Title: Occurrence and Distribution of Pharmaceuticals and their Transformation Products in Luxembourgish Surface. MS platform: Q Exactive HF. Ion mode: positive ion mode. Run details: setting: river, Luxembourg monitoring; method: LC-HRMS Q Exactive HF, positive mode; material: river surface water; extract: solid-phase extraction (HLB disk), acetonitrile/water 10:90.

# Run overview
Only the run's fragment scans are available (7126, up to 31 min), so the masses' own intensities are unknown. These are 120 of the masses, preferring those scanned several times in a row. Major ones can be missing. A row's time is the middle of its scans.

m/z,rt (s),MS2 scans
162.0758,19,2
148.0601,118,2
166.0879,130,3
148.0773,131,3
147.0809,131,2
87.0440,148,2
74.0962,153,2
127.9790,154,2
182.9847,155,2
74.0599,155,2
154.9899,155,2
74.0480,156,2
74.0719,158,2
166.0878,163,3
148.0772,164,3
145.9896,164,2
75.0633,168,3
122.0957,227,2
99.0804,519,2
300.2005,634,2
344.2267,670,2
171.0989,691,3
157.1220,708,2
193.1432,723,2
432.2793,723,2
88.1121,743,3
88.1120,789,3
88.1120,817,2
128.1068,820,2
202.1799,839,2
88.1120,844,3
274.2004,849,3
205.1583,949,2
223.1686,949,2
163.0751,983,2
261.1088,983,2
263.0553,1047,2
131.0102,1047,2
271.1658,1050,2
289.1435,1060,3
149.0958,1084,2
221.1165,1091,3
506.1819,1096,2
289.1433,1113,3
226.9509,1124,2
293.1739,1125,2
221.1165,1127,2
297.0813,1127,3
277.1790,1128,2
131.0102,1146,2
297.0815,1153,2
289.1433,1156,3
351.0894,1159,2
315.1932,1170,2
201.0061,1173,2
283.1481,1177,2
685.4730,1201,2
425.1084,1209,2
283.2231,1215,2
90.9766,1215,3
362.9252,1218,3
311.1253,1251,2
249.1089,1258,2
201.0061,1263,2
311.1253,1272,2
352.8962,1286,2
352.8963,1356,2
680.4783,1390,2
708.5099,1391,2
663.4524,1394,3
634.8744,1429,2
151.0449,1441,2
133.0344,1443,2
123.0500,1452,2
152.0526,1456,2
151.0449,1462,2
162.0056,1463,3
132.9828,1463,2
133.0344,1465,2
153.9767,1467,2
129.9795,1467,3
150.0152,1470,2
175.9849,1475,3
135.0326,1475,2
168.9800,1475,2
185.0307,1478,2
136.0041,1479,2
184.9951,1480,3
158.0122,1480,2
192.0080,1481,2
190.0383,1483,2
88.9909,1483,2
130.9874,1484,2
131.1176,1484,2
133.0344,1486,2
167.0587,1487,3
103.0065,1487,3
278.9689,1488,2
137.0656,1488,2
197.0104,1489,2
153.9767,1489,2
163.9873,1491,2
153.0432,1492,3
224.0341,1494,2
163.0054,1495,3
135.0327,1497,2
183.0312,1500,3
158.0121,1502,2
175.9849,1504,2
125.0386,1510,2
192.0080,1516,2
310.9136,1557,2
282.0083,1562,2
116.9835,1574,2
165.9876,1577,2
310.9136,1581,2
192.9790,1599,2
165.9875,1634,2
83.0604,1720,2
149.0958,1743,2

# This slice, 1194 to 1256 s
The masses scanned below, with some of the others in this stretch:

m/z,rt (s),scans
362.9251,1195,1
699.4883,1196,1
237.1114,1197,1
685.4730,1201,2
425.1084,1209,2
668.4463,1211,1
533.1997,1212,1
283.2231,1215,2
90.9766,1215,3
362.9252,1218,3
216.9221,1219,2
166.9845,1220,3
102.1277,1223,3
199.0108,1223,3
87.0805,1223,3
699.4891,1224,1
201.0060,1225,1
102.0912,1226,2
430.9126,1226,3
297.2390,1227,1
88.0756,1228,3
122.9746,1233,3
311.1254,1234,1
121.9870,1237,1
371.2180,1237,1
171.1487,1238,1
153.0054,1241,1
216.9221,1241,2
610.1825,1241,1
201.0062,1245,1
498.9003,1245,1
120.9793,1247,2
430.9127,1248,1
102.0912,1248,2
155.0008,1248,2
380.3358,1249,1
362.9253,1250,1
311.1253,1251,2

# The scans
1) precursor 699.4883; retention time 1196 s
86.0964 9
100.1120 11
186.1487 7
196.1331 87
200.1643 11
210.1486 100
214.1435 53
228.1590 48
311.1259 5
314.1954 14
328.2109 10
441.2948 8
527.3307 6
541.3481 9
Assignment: Tentative composition C36H67N4O9+.
Fragment ions: 86.0964: C5H12N+; 100.1120: C6H14N+; 186.1487: C10H20NO2+; 196.1331: C11H18NO2+; 200.1643: C11H22NO2+; 210.1486: C12H20NO2+; 214.1435: C11H20NO3+; 228.1590: C12H22NO3+; 314.1954: C16H28NO5+; 328.2109: C17H30NO5+; 527.3307: C27H47N2O8+

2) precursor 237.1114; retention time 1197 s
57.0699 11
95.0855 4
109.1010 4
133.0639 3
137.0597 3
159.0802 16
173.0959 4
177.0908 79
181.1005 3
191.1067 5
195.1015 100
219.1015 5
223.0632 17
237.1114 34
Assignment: Likely formula C13H16O4 ([M+H]+, ion C13H17O4+).
Fragment ions: 57.0699: C4H9+; 159.0802: C11H11O+; 173.0959: C12H13O+; 177.0908: C11H13O2+; 191.1067: C12H15O2+; 195.1015: C11H15O3+; 219.1015: C13H15O3+; 237.1114: C13H17O4+ (precursor)

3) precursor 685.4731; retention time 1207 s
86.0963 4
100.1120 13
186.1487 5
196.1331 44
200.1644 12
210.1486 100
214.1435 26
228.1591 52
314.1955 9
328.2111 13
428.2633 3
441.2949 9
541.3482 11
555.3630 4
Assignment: Likely formula C35H61N3O9 ([M+NH4]+, ion C35H65N4O9+). Class: Peptidomimetics.
Chance of each structure for C35H61N3O9 [M+NH4]+: Enniatin A1, CCC(C)C1C(=O)OC(C(C)C)C(=O)N(C)C(C(C)CC)C(=O)OC(C(C)C)C(=O)N(C)C(C(C)C)C(=O)OC(C(C)C)C(=O)N1C: 10%; CCC(C)C1C(=O)OC(C(C)C)C(=O)N(C)C(CC(C)C)C(=O)OC(C(C)C)C(=O)N(C)C(C(C)C)C(=O)OC(C(C)C)C(=O)N1C: 3%; not listed: 87%
Fragment ions: 86.0963: C5H12N+; 100.1120: C6H14N+; 186.1487: C10H20NO2+; 196.1331: C11H18NO2+; 200.1644: C11H22NO2+; 210.1486: C12H20NO2+; 214.1435: C11H20NO3+; 228.1591: C12H22NO3+; 314.1955: C16H28NO5+; 328.2111: C17H30NO5+

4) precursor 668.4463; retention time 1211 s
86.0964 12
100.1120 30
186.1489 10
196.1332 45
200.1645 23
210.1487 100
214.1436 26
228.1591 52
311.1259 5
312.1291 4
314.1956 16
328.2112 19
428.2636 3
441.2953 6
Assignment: [M+H]+ of C35H61N3O9; a weak lead is CCC(C)C1C(=O)OC(C(C)C)C(=O)N(C)C(CC(C)C)C(=O)OC(C(C)C)C(=O)N(C)C(C(C)C)C(=O)OC(C(C)C)C(=O)N1C or something close to it. Class: Peptidomimetics.
Fragment ions: 86.0964: C5H12N+; 100.1120: C6H14N+; 186.1489: C10H20NO2+; 196.1332: C11H18NO2+; 200.1645: C11H22NO2+; 210.1487: C12H20NO2+; 214.1436: C11H20NO3+; 228.1591: C12H22NO3+; 314.1956: C16H28NO5+; 328.2112: C17H30NO5+; 441.2953: C23H41N2O6+

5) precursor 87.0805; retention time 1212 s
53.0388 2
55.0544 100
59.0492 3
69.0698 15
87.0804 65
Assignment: Likely formula C5H10O ([M+H]+, ion C5H11O+).
Chance of each structure for C5H10O [M+H]+: Pentanal, CCCCC=O: 6%; 2-Pentanone, CCCC(C)=O: 5%; Isovaleraldehyde, CC(C)CC=O: 5%; not listed: 84%
Fragment ions: 55.0544: C4H7+; 69.0698: C5H9+; 87.0804: C5H11O+ (precursor)

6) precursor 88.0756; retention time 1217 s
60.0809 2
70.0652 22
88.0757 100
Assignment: Likely formula C4H9NO ([M+H]+, ion C4H10NO+).
Chance of each structure for C4H9NO [M+H]+: Isobutyramide, CC(C)C(N)=O: 14%; 2-(1-Aziridinyl)ethanol, OCCN1CC1: 5%; pyrrolidin-3-ol, OC1CCNC1: 3%; not listed: 78%
Fragment ions: 60.0809: C3H10N+; 70.0652: C4H8N+; 88.0757: C4H10NO+ (precursor)

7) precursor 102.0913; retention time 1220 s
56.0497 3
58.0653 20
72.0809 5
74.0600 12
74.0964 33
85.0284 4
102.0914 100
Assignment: The ion is C5H12NO+.
Fragment ions: 56.0497: C3H6N+; 58.0653: C3H8N+; 72.0809: C4H10N+; 74.0600: C3H8NO+; 74.0964: C4H12N+; 102.0914: C5H12NO+ (precursor)

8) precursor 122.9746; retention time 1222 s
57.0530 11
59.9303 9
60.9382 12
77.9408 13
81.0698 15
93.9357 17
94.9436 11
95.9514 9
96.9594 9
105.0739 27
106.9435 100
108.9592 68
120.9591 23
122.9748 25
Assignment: Reads as inorganic or metal-containing ion.

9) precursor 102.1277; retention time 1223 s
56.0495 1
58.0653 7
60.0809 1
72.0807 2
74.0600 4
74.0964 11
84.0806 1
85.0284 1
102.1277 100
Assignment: Likely Triethylamine, CCN(CC)CC (C6H15N, [M+H]+).
Chance of each structure for C6H15N [M+H]+: Triethylamine, CCN(CC)CC: 75%; not listed: 25%
Fragment ions: 58.0653: C3H8N+; 60.0809: C3H10N+; 72.0807: C4H10N+; 74.0964: C4H12N+; 102.1277: C6H16N+ (precursor)

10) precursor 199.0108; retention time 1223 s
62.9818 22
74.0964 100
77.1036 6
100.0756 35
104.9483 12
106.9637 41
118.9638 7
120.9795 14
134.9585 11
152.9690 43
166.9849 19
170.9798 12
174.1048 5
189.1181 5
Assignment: Reads as inorganic or metal-containing ion.

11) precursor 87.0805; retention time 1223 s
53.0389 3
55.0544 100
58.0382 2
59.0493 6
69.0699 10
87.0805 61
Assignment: Likely formula C5H10O ([M+H]+, ion C5H11O+).
Chance of each structure for C5H10O [M+H]+: Pentanal, CCCCC=O: 6%; 2-Pentanone, CCCC(C)=O: 5%; Isovaleraldehyde, CC(C)CC=O: 5%; not listed: 84%
Fragment ions: 55.0544: C4H7+; 59.0493: C3H7O+; 69.0699: C5H9+; 87.0805: C5H11O+ (precursor)

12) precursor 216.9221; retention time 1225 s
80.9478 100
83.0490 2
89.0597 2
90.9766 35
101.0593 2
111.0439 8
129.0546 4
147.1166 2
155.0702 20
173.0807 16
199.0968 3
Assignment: Likely salt cluster ion: C2H2O4ClNa4+.

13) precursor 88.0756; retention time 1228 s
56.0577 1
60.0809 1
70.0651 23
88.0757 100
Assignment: Likely formula C4H9NO ([M+H]+, ion C4H10NO+).
Chance of each structure for C4H9NO [M+H]+: Morpholine, C1COCCN1: 33%; 2-(1-Aziridinyl)ethanol, OCCN1CC1: 6%; not listed: 61%
Fragment ions: 60.0809: C3H10N+; 70.0651: C4H8N+; 88.0757: C4H10NO+ (precursor)

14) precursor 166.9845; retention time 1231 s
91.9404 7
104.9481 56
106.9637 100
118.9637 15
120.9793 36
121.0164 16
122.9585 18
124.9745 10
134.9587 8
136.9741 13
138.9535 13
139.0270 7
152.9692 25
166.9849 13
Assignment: Reads as inorganic or metal-containing ion.

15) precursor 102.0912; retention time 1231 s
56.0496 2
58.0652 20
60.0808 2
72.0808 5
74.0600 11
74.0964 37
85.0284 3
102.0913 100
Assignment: The ion is C5H12NO+.
Fragment ions: 56.0496: C3H6N+; 58.0652: C3H8N+; 60.0808: C3H10N+; 72.0808: C4H10N+; 74.0600: C3H8NO+; 74.0964: C4H12N+; 102.0913: C5H12NO+ (precursor)

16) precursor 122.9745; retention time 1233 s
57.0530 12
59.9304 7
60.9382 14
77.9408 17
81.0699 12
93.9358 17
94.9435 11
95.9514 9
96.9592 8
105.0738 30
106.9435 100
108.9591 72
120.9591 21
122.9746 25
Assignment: Reads as inorganic or metal-containing ion.

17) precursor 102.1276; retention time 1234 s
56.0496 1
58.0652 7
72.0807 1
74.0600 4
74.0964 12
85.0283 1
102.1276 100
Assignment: Likely Triethylamine, CCN(CC)CC (C6H15N, [M+H]+). Class: Organonitrogen compounds.
Chance of each structure for C6H15N [M+H]+: Triethylamine, CCN(CC)CC: 76%; not listed: 24%
Fragment ions: 58.0652: C3H8N+; 72.0807: C4H10N+; 74.0964: C4H12N+; 102.1276: C6H16N+ (precursor)

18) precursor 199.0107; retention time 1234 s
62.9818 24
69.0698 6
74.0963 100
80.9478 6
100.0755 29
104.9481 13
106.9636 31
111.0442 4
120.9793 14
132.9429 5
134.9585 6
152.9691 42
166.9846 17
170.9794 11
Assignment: Reads as inorganic or metal-containing ion.

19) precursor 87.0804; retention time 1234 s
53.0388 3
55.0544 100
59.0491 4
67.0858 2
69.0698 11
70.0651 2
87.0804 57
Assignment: Likely formula C5H10O ([M+H]+, ion C5H11O+). Class: Organooxygen compounds.
Chance of each structure for C5H10O [M+H]+: Pentanal, CCCCC=O: 6%; 2-Pentanone, CCCC(C)=O: 5%; Isovaleraldehyde, CC(C)CC=O: 5%; not listed: 84%
Fragment ions: 55.0544: C4H7+; 59.0491: C3H7O+; 69.0698: C5H9+; 87.0804: C5H11O+ (precursor)

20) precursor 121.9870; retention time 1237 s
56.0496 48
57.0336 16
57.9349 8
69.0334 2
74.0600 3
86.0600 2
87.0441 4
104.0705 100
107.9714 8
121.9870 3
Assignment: Reads as inorganic or metal-containing ion. A better scan would help confirm this.

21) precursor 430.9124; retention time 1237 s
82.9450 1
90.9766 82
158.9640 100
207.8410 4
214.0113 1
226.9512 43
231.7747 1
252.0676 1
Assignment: Reads as salt cluster ion.

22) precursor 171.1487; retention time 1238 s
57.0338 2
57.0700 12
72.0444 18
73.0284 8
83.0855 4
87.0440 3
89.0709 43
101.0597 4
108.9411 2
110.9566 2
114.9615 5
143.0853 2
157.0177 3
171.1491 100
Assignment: [M+H]+ of C9H18N2O; a weak lead is 3-Cyclohexyl-1,1-dimethylurea, CN(C)C(=O)NC1CCCCC1 or something close to it. A better scan would help confirm this.
Chance of each structure for C9H18N2O [M+H]+: 3-Cyclohexyl-1,1-dimethylurea, CN(C)C(=O)NC1CCCCC1: 28%; not listed: 72%
Fragment ions: 57.0338: C3H5O+; 57.0700: C4H9+; 72.0444: C3H6NO+; 83.0855: C6H11+; 89.0709: C3H9N2O+; 171.1491: C9H19N2O+ (precursor)

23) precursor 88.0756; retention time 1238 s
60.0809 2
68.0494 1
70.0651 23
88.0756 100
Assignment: Likely formula C4H9NO ([M+H]+, ion C4H10NO+).
Chance of each structure for C4H9NO [M+H]+: Morpholine, C1COCCN1: 33%; 2-(1-Aziridinyl)ethanol, OCCN1CC1: 6%; not listed: 61%
Fragment ions: 60.0809: C3H10N+; 70.0651: C4H8N+; 88.0756: C4H10NO+ (precursor)

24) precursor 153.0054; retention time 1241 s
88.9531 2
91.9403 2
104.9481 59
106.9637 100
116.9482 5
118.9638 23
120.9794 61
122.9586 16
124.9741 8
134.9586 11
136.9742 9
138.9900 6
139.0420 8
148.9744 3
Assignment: Reads as inorganic or metal-containing ion.

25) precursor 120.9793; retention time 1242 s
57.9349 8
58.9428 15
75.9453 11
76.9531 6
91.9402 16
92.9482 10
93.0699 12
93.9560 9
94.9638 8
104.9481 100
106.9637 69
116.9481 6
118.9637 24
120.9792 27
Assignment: Reads as inorganic or metal-containing ion.

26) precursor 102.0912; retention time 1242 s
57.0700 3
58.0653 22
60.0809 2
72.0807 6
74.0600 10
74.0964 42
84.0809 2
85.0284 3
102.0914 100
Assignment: The ion is C5H12NO+.
Fragment ions: 57.0700: C4H9+; 58.0653: C3H8N+; 72.0807: C4H10N+; 74.0600: C3H8NO+; 74.0964: C4H12N+; 84.0809: C5H10N+; 102.0914: C5H12NO+ (precursor)

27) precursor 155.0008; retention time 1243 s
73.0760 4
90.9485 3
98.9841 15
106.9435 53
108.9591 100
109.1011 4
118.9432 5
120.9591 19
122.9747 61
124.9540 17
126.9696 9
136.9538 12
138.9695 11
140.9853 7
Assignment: Precursor loses CH4O to 122.9747, C2H6O to 108.9591.

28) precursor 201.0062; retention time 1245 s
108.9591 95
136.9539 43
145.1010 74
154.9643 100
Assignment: Reads as inorganic or metal-containing ion.

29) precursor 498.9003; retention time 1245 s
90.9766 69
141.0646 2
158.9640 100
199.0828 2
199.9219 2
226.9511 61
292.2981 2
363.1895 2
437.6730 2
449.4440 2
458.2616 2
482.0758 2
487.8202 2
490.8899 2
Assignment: Reads as salt cluster ion.

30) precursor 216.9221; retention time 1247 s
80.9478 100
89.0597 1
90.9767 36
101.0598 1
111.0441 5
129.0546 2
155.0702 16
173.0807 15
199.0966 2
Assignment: Likely salt cluster ion: C2H2O4ClNa4+.

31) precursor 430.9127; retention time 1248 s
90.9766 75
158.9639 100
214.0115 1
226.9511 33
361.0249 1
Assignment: Reads as salt cluster ion.

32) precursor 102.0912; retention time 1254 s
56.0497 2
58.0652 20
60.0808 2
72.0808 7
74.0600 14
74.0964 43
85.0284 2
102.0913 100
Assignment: The ion is C5H12NO+.
Fragment ions: 56.0497: C3H6N+; 58.0652: C3H8N+; 60.0808: C3H10N+; 72.0808: C4H10N+; 74.0600: C3H8NO+; 74.0964: C4H12N+; 102.0913: C5H12NO+ (precursor)

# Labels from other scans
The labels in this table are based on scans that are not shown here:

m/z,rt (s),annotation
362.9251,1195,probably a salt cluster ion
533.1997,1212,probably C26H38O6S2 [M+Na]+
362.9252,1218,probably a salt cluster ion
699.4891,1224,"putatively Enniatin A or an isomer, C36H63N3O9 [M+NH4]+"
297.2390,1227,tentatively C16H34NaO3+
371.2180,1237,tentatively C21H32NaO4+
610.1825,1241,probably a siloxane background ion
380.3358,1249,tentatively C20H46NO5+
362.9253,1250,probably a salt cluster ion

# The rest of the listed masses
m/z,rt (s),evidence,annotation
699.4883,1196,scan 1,tentatively C36H67N4O9+
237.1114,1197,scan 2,probably C13H16O4 [M+H]+
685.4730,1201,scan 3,probably C35H61N3O9 [M+NH4]+
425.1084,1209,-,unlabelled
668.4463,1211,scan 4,"tentatively CCC(C)C1C(=O)OC(C(C)C)C(=O)N(C)C(CC(C)C)C(=O)OC(C(C)C)C(=O)N(C)C(C(C)C)C(=O)OC(C(C)C)C(=O)N1C or an isomer, C35H61N3O9 [M+H]+"
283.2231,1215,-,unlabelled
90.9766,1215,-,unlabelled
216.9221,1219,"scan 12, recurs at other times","probably a salt cluster ion (perhaps background, or a peak's tail)"
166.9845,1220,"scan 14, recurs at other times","probably an inorganic or metal-containing ion (perhaps background, or a peak's tail)"
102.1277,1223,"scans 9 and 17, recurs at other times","likely Triethylamine, C6H15N [M+H]+, usually a lab contaminant (perhaps background, or a peak's tail)"
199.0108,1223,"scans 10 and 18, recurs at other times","probably an inorganic or metal-containing ion (perhaps background, or a peak's tail)"
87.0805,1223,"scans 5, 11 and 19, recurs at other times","probably C5H10O [M+H]+ (perhaps background, or a peak's tail)"
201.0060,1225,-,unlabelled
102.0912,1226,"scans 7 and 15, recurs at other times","C5H12NO+ (perhaps background, or a peak's tail)"
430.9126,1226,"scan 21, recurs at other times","probably a salt cluster ion (perhaps background, or a peak's tail)"
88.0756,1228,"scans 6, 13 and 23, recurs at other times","probably C4H9NO [M+H]+ (perhaps background, or a peak's tail)"
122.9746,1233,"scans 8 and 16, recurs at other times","probably an inorganic or metal-containing ion (perhaps background, or a peak's tail)"
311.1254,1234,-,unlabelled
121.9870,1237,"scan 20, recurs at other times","probably an inorganic or metal-containing ion (perhaps background, or a peak's tail)"
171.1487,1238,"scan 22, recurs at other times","tentatively 3-Cyclohexyl-1,1-dimethylurea or an isomer, C9H18N2O [M+H]+ (perhaps background, or a peak's tail)"
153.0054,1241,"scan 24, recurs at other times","probably an inorganic or metal-containing ion (perhaps background, or a peak's tail)"
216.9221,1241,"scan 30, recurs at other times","probably a salt cluster ion (perhaps background, or a peak's tail)"
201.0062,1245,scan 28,probably an inorganic or metal-containing ion
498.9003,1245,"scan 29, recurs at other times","probably a salt cluster ion (perhaps background, or a peak's tail)"
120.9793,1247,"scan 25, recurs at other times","probably an inorganic or metal-containing ion (perhaps background, or a peak's tail)"
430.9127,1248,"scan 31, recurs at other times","probably a salt cluster ion (perhaps background, or a peak's tail)"
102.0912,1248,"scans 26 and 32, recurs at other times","C5H12NO+ (perhaps background, or a peak's tail)"
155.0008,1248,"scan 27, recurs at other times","unlabelled (perhaps background, or a peak's tail)"
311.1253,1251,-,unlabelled